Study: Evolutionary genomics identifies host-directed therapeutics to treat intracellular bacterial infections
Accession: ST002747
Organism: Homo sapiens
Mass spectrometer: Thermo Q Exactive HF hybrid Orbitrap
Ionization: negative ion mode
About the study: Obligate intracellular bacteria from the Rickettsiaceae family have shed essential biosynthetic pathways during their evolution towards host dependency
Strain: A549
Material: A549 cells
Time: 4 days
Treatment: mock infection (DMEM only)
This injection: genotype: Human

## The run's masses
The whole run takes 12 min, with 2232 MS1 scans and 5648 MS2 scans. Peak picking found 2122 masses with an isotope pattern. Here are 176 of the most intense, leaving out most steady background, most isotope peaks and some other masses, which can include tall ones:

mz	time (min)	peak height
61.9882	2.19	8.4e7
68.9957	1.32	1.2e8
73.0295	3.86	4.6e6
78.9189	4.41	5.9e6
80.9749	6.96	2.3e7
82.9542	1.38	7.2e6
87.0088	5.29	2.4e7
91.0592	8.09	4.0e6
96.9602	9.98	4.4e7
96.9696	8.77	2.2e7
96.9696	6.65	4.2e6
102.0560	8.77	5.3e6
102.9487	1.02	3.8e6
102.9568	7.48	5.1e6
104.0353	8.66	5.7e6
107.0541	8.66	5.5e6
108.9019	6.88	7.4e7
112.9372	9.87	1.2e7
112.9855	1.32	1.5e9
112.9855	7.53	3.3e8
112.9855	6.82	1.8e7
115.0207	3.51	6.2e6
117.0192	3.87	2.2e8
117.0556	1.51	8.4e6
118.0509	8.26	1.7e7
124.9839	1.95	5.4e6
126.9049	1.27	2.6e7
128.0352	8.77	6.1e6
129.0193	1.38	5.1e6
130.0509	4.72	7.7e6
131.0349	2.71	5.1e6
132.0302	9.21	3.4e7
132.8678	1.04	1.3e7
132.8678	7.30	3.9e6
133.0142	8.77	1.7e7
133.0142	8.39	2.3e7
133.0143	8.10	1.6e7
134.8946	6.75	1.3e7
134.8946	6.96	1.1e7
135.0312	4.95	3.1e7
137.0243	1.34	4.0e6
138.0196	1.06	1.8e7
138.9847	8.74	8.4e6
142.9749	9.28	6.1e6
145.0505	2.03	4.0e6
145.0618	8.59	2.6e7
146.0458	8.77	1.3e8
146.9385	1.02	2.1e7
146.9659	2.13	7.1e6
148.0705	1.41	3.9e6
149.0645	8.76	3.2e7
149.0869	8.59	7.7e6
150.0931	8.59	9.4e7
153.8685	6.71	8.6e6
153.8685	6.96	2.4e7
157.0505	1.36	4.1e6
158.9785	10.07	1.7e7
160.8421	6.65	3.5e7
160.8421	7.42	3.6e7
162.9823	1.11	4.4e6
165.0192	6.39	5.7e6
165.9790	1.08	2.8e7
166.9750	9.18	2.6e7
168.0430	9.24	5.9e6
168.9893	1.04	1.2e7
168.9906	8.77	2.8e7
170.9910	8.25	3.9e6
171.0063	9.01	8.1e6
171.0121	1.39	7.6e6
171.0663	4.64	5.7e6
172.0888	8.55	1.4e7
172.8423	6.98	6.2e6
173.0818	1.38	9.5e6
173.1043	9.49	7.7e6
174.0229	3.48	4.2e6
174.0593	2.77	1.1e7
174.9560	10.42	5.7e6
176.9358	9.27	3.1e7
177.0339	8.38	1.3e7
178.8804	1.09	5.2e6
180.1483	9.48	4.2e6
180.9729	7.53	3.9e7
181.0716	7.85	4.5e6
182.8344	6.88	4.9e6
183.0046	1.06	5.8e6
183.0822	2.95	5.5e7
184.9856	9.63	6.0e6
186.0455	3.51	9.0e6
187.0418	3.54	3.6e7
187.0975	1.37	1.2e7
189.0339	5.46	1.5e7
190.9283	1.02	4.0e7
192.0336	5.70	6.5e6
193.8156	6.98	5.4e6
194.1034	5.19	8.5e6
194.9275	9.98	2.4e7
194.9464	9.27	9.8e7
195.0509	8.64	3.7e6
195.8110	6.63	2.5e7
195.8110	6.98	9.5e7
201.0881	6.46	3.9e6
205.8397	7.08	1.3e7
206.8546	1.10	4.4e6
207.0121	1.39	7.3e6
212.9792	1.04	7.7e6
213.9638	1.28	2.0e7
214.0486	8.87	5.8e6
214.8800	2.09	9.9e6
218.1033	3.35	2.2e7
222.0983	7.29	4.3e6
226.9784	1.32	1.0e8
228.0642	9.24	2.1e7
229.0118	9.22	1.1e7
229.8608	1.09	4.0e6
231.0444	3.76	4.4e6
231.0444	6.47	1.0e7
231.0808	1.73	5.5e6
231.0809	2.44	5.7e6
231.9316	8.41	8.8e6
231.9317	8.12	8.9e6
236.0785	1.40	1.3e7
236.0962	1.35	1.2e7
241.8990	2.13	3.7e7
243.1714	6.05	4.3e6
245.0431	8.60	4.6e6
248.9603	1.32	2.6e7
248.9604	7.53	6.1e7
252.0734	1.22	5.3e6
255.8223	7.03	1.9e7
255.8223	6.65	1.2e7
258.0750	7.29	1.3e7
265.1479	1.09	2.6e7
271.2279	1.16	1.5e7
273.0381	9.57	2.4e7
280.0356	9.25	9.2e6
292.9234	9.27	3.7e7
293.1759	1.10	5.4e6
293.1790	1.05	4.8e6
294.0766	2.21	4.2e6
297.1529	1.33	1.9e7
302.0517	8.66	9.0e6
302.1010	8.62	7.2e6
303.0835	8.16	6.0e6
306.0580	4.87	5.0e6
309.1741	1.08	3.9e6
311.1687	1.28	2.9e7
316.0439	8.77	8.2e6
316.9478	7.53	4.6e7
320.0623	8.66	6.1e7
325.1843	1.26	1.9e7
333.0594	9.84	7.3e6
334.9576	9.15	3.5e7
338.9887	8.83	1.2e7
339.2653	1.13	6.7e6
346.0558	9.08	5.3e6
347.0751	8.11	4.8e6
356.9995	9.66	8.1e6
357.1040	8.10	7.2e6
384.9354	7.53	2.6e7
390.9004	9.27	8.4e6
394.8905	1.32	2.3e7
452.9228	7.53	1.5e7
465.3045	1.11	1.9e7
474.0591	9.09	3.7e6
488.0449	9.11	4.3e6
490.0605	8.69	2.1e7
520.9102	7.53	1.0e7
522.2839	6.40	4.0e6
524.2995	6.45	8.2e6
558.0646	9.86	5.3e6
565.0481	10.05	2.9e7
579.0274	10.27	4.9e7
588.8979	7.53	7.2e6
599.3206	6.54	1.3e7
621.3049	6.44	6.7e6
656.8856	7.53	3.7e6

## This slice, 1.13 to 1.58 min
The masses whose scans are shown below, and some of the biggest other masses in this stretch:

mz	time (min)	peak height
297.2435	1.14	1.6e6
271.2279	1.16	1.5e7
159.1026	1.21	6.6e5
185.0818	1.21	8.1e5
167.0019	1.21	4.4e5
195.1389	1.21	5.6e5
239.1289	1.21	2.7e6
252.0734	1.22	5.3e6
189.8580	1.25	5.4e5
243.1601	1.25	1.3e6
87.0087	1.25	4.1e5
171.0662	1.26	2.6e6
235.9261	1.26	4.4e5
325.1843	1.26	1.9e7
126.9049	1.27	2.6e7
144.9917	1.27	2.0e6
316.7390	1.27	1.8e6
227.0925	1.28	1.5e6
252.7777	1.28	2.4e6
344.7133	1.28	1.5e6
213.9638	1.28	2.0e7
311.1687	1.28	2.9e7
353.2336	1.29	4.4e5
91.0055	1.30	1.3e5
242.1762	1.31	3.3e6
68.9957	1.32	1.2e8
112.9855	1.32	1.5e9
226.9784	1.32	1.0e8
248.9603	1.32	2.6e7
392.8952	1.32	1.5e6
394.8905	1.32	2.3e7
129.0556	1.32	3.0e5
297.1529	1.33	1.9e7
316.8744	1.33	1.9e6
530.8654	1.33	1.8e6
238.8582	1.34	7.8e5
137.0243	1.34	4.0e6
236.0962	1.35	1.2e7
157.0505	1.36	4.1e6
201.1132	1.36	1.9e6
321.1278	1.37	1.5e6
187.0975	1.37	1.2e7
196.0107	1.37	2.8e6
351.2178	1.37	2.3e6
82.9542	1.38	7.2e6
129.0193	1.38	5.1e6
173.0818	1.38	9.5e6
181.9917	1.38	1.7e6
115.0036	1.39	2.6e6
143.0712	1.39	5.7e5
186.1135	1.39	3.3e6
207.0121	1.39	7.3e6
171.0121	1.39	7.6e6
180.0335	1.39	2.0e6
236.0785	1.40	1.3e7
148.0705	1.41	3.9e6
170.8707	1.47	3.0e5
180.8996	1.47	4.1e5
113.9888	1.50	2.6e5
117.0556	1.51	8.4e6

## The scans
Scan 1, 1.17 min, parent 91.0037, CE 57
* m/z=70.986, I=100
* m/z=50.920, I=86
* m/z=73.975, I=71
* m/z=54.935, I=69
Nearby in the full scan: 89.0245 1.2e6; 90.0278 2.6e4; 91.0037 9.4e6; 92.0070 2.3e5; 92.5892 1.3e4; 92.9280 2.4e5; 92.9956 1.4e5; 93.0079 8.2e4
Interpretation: Ion formula probably C2H3O4-. This scan alone may not settle the call. Some main peaks are unassigned, so the spectrum may be mixed.

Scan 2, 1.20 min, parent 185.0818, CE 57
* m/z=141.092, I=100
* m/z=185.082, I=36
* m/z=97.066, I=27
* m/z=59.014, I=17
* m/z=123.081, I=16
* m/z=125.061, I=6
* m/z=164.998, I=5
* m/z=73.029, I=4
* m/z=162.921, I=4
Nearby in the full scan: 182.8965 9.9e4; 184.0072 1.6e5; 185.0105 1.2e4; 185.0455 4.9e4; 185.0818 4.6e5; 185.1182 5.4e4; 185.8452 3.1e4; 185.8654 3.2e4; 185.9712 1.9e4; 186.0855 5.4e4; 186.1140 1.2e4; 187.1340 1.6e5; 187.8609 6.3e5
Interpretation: C9H13O4-; most likely C9H14O4 as [M-H]-. No structure assigned.
Chance of each structure for C9H14O4 [M-H]-: 1,1-Cyclopentanediacetic acid, O=C(O)CC1(CC(=O)O)CCCC1, p=0.08; Gabapentin Related Compound E, O=C(O)CC1(C(=O)O)CCCCC1, p=0.05; 3-(Carboxymethyl)-2,2-dimethylcyclobutanecarboxylic acid, CC1(C)C(CC(=O)O)CC1C(=O)O, p=0.03; none of these, p=0.84

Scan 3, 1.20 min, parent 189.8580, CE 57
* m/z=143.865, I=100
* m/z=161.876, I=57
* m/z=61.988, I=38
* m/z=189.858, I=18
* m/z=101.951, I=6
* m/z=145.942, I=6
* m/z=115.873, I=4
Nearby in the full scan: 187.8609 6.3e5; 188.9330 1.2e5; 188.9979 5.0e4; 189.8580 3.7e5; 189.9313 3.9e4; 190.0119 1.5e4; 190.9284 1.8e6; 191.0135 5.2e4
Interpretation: Likely inorganic or metal-containing ion. This scan alone may not settle the call.

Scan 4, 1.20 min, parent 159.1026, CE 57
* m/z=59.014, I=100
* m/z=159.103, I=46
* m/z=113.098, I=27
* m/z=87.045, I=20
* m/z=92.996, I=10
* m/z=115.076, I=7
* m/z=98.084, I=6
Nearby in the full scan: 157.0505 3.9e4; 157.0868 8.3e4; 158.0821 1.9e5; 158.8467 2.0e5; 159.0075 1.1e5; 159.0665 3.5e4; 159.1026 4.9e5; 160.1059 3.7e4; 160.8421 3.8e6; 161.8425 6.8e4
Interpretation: The ion is C8H15O3-.

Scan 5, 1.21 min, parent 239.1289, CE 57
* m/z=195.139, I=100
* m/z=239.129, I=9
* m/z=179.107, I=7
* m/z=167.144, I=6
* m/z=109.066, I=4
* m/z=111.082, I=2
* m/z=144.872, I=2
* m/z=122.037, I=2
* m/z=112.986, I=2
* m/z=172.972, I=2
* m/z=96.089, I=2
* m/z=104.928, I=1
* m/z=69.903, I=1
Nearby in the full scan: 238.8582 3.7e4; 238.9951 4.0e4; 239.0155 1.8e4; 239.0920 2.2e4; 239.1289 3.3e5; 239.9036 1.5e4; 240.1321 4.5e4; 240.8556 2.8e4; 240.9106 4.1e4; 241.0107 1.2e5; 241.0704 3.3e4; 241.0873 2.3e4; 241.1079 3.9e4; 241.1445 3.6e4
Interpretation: C13H19O4-; most likely C13H20O4 as [M-H]-. No structure assigned.
Chance of each structure for C13H20O4 [M-H]-: CC(C)CC(=O)C1=C(O)C(CC(C)C)OC1=O, p=0.08; 2-heptyl-4-methylidene-5-oxooxolane-3-carboxylic acid, C=C1C(=O)OC(CCCCCCC)C1C(=O)O, p=0.03; none of these, p=0.89

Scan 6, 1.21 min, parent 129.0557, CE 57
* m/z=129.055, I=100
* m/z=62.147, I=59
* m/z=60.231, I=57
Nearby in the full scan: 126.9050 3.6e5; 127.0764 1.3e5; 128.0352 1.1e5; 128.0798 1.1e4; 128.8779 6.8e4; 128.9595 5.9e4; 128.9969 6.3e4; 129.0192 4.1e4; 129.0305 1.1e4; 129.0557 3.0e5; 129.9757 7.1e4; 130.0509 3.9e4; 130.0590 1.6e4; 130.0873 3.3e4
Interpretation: Ion formula probably C6H9O3-. This scan alone may not settle the call.

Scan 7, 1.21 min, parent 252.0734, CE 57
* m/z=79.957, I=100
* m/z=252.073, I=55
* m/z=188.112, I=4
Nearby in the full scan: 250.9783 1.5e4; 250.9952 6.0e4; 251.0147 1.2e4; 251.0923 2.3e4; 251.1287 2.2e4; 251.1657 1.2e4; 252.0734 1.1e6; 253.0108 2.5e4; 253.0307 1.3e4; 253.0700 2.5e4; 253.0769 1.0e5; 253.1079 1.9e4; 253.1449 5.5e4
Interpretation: C9H18NO3S2-; most likely C9H19NO3S2 as [M-H]-. No structure assigned.

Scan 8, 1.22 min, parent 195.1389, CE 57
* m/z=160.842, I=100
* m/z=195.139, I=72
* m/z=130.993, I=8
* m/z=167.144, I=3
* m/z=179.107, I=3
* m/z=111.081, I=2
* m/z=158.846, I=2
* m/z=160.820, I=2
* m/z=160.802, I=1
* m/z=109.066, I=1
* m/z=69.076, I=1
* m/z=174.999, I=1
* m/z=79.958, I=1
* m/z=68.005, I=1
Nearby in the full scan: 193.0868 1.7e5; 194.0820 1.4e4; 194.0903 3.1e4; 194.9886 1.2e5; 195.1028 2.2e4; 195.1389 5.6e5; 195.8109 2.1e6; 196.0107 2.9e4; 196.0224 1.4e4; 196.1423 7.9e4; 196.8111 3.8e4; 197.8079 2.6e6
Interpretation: Elutes with scan 5, which has this ion among its fragments, so it may be a piece broken off in the ion source. Going by this scan only: Ion formula probably C12H19O2-. This scan alone may not settle the call. Some main peaks are unassigned, so the spectrum may be mixed.

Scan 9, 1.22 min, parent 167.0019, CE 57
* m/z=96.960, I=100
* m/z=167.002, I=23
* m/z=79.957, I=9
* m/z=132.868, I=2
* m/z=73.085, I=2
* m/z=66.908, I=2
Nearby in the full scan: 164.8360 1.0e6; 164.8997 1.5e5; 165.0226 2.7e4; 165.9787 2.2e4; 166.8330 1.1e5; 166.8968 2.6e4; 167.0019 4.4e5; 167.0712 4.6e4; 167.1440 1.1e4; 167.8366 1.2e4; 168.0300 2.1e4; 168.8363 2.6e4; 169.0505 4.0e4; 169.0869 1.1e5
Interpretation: C4H7O5S-; most likely C4H8O5S as [M-H]-. No structure assigned. Class: Organic sulfuric acids and derivatives.
Chance of each structure for C4H8O5S [M-H]-: 1-(oxiran-2-yl)ethyl hydrogen sulfate, CC(OS(=O)(=O)O)C1CO1, p=0.05; 2-methoxyprop-2-enyl hydrogen sulfate, C=C(COS(=O)(=O)O)OC, p=0.04; sulfo 2-methylpropanoate, CC(C)C(=O)OS(=O)(=O)O, p=0.04; none of these, p=0.87

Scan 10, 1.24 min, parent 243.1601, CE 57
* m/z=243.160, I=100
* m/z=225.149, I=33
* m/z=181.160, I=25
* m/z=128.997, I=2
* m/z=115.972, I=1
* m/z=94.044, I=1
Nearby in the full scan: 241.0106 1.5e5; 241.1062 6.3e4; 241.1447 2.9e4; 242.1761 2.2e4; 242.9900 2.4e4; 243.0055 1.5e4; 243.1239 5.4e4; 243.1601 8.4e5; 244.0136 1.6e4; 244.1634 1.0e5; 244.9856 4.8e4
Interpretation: C13H23O4-; most likely C13H24O4 as [M-H]-. No structure assigned. Class: Fatty Acyls.

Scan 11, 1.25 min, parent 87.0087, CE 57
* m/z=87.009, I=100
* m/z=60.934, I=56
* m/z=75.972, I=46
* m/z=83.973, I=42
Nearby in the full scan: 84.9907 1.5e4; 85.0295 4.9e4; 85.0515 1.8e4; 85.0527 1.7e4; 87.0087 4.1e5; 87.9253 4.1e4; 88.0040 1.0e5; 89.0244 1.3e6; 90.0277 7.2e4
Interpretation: The ion is C3H3O3-. Some main peaks are unassigned, so the spectrum may be mixed.

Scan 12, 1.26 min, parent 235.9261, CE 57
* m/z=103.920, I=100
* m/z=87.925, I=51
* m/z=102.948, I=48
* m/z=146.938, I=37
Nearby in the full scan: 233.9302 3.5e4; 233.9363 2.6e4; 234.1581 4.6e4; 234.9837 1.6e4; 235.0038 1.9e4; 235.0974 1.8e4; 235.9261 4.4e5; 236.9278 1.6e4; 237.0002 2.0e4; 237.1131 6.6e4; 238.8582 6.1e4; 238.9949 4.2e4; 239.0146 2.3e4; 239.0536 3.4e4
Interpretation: Likely inorganic or metal-containing ion.

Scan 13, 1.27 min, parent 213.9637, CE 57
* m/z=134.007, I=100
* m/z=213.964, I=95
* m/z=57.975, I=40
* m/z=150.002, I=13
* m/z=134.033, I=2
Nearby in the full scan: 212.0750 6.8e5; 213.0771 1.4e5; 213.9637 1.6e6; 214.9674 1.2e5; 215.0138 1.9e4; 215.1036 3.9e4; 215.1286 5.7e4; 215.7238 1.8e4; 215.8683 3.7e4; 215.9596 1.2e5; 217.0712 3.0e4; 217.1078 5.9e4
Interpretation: C7H4NO3S2-; most likely C7H5NO3S2 as [M-H]-. No structure assigned. Class: Benzothiazoles.
Chance of each structure for C7H5NO3S2 [M-H]-: 2-Benzothiazolesulfonic acid, O=S(=O)(O)c1nc2ccccc2s1, p=0.50; none of these, p=0.50

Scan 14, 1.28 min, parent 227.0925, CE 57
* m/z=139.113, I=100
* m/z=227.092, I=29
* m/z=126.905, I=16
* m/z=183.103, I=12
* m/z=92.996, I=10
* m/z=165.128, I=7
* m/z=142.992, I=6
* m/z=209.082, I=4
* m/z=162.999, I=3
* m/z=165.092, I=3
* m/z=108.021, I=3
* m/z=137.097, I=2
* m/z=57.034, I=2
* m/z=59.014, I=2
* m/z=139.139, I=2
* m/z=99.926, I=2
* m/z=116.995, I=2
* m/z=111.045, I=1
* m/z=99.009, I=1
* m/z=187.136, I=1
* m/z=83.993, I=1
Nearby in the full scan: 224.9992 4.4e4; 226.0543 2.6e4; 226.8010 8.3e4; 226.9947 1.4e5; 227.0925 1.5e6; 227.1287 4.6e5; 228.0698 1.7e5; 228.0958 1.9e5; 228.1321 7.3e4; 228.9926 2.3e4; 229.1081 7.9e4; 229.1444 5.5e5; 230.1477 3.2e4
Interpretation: C11H15O5-; most likely C11H16O5 as [M-H]-. No structure assigned.

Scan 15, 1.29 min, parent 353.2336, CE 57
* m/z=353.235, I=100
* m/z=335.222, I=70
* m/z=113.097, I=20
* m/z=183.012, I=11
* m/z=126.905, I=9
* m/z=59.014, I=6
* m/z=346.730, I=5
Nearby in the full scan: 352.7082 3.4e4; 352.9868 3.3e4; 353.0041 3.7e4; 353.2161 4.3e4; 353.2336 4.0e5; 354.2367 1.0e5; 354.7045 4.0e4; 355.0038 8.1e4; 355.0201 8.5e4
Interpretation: Mass differences fit H2O to 335.222. C20H33O5-; most likely C20H34O5 as [M-H]-. No structure assigned.

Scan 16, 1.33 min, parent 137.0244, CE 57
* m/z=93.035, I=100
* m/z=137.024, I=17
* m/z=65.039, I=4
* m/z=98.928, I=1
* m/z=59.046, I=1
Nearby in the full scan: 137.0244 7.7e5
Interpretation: Mass differences fit CO2 to 93.035. [M-H]- of C7H6O3; best candidate, uncertain: Salicylic acid, O=C(O)c1ccccc1O.
Chance of each structure for C7H6O3 [M-H]-: Salicylic acid, O=C(O)c1ccccc1O, p=0.54; 4-Hydroxybenzoic acid, O=C(O)c1ccc(O)cc1, p=0.13; 5-oxocyclohexa-1,3-diene-1-carboxylic acid, O=C1C=CC=C(C(=O)O)C1, p=0.04; none of these, p=0.29

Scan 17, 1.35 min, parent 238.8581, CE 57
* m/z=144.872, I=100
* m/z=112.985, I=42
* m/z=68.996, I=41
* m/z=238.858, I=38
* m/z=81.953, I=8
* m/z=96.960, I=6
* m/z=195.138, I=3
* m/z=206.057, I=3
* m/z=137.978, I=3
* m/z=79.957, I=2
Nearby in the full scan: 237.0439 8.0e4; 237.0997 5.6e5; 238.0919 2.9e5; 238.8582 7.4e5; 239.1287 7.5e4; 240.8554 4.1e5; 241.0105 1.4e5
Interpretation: Likely inorganic or metal-containing ion.

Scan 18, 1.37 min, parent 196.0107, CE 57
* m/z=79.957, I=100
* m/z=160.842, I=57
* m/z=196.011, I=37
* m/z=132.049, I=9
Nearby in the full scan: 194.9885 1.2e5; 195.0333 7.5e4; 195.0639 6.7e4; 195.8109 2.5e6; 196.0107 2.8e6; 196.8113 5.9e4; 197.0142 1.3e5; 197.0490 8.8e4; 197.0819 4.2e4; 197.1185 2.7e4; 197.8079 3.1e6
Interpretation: C5H10NO3S2-; most likely C5H11NO3S2 as [M-H]-. No structure assigned.

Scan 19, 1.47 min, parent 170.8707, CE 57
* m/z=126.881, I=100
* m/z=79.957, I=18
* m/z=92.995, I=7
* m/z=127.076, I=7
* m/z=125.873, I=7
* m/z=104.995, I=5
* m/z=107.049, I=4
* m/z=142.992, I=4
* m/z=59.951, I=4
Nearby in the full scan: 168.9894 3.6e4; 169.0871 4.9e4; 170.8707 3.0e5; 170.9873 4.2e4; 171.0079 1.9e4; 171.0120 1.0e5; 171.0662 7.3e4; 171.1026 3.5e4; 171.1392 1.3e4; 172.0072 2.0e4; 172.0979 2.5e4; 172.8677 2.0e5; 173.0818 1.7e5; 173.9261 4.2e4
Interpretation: Likely inorganic or metal-containing ion.

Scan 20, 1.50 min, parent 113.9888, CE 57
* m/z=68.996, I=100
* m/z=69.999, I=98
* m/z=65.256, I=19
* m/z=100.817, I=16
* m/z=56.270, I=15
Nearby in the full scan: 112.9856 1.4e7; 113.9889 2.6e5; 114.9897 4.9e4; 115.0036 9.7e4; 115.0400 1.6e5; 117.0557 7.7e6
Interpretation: Mass differences fit CO2 to 69.999. The ion is C2F3O2-. The selected precursor is its M+1 isotope peak.

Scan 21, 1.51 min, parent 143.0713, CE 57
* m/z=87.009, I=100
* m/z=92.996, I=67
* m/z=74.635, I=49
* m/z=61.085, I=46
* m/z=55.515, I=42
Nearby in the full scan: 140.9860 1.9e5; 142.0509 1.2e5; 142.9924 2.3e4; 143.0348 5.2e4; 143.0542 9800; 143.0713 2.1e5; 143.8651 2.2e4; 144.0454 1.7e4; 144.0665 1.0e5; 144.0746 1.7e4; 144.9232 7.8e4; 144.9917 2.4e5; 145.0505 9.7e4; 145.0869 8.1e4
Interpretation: Mass differences fit C4H8 to 87.009. The ion is C7H11O3-. Some main peaks are unassigned, so the spectrum may be mixed.

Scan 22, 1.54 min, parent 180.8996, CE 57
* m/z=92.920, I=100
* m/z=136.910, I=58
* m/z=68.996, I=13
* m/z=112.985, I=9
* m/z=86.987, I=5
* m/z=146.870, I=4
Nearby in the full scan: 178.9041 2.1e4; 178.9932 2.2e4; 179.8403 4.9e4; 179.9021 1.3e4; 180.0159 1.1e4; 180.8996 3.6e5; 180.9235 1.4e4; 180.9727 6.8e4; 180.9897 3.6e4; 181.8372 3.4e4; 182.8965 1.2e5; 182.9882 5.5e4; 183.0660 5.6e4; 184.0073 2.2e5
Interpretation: Likely inorganic or metal-containing ion. This scan alone may not settle the call.

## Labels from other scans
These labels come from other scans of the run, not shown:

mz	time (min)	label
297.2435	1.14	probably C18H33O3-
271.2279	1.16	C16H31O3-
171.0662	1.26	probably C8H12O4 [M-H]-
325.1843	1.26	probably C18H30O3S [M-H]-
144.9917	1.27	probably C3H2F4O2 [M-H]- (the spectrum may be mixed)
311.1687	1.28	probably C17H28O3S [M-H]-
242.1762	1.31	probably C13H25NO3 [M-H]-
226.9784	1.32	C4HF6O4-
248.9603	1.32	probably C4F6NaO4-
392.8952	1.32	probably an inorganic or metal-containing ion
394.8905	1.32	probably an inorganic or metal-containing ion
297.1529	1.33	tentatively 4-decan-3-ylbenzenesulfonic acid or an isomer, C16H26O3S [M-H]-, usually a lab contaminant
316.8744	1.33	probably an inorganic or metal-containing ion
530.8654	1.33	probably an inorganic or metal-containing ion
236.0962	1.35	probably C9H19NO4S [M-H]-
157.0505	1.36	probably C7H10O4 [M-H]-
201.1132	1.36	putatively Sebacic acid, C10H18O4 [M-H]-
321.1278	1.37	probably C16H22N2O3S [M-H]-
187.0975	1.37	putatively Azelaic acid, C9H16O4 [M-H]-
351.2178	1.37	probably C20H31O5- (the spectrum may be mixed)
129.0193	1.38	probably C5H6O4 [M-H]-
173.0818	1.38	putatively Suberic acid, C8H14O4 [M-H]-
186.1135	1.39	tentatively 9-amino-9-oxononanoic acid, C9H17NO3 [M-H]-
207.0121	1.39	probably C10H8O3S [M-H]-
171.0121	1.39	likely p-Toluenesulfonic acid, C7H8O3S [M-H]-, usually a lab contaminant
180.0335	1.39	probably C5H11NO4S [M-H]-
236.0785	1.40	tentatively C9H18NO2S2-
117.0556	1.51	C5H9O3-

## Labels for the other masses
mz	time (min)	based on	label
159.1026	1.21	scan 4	C8H15O3-
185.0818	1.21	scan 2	probably C9H14O4 [M-H]-
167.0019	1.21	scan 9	probably C4H8O5S [M-H]-
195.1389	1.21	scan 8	tentatively C12H19O2- (the spectrum may be mixed)
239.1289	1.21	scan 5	probably C13H20O4 [M-H]-
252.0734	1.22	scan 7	probably C9H19NO3S2 [M-H]-
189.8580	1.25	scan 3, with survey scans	probably an isotope peak of 187.8609
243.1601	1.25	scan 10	probably C13H24O4 [M-H]-
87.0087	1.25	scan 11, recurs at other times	probably C3H3O3- (the spectrum may be mixed) (perhaps background, or a peak's tail)
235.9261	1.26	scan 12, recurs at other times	probably an inorganic or metal-containing ion (perhaps background, or a peak's tail)
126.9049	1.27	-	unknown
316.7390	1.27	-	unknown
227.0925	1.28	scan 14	probably C11H16O5 [M-H]-
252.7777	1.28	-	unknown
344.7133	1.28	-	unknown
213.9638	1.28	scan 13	probably C7H5NO3S2 [M-H]-
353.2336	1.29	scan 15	probably C20H34O5 [M-H]-
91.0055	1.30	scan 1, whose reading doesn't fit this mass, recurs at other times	unknown (perhaps background, or a peak's tail)
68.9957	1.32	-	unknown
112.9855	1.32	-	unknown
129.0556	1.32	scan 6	tentatively C6H9O3-
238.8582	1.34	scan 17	probably an inorganic or metal-containing ion
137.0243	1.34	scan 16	tentatively Salicylic acid, C7H6O3 [M-H]-
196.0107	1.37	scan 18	probably C5H11NO3S2 [M-H]-
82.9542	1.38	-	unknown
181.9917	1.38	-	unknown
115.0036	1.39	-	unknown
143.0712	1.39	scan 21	probably C7H11O3- (the spectrum may be mixed)
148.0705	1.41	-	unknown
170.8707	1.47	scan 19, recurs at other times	probably an inorganic or metal-containing ion (perhaps background, or a peak's tail)
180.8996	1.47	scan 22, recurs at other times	probably an inorganic or metal-containing ion (perhaps background, or a peak's tail)
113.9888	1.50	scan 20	perhaps an isotope peak of C2F3O2-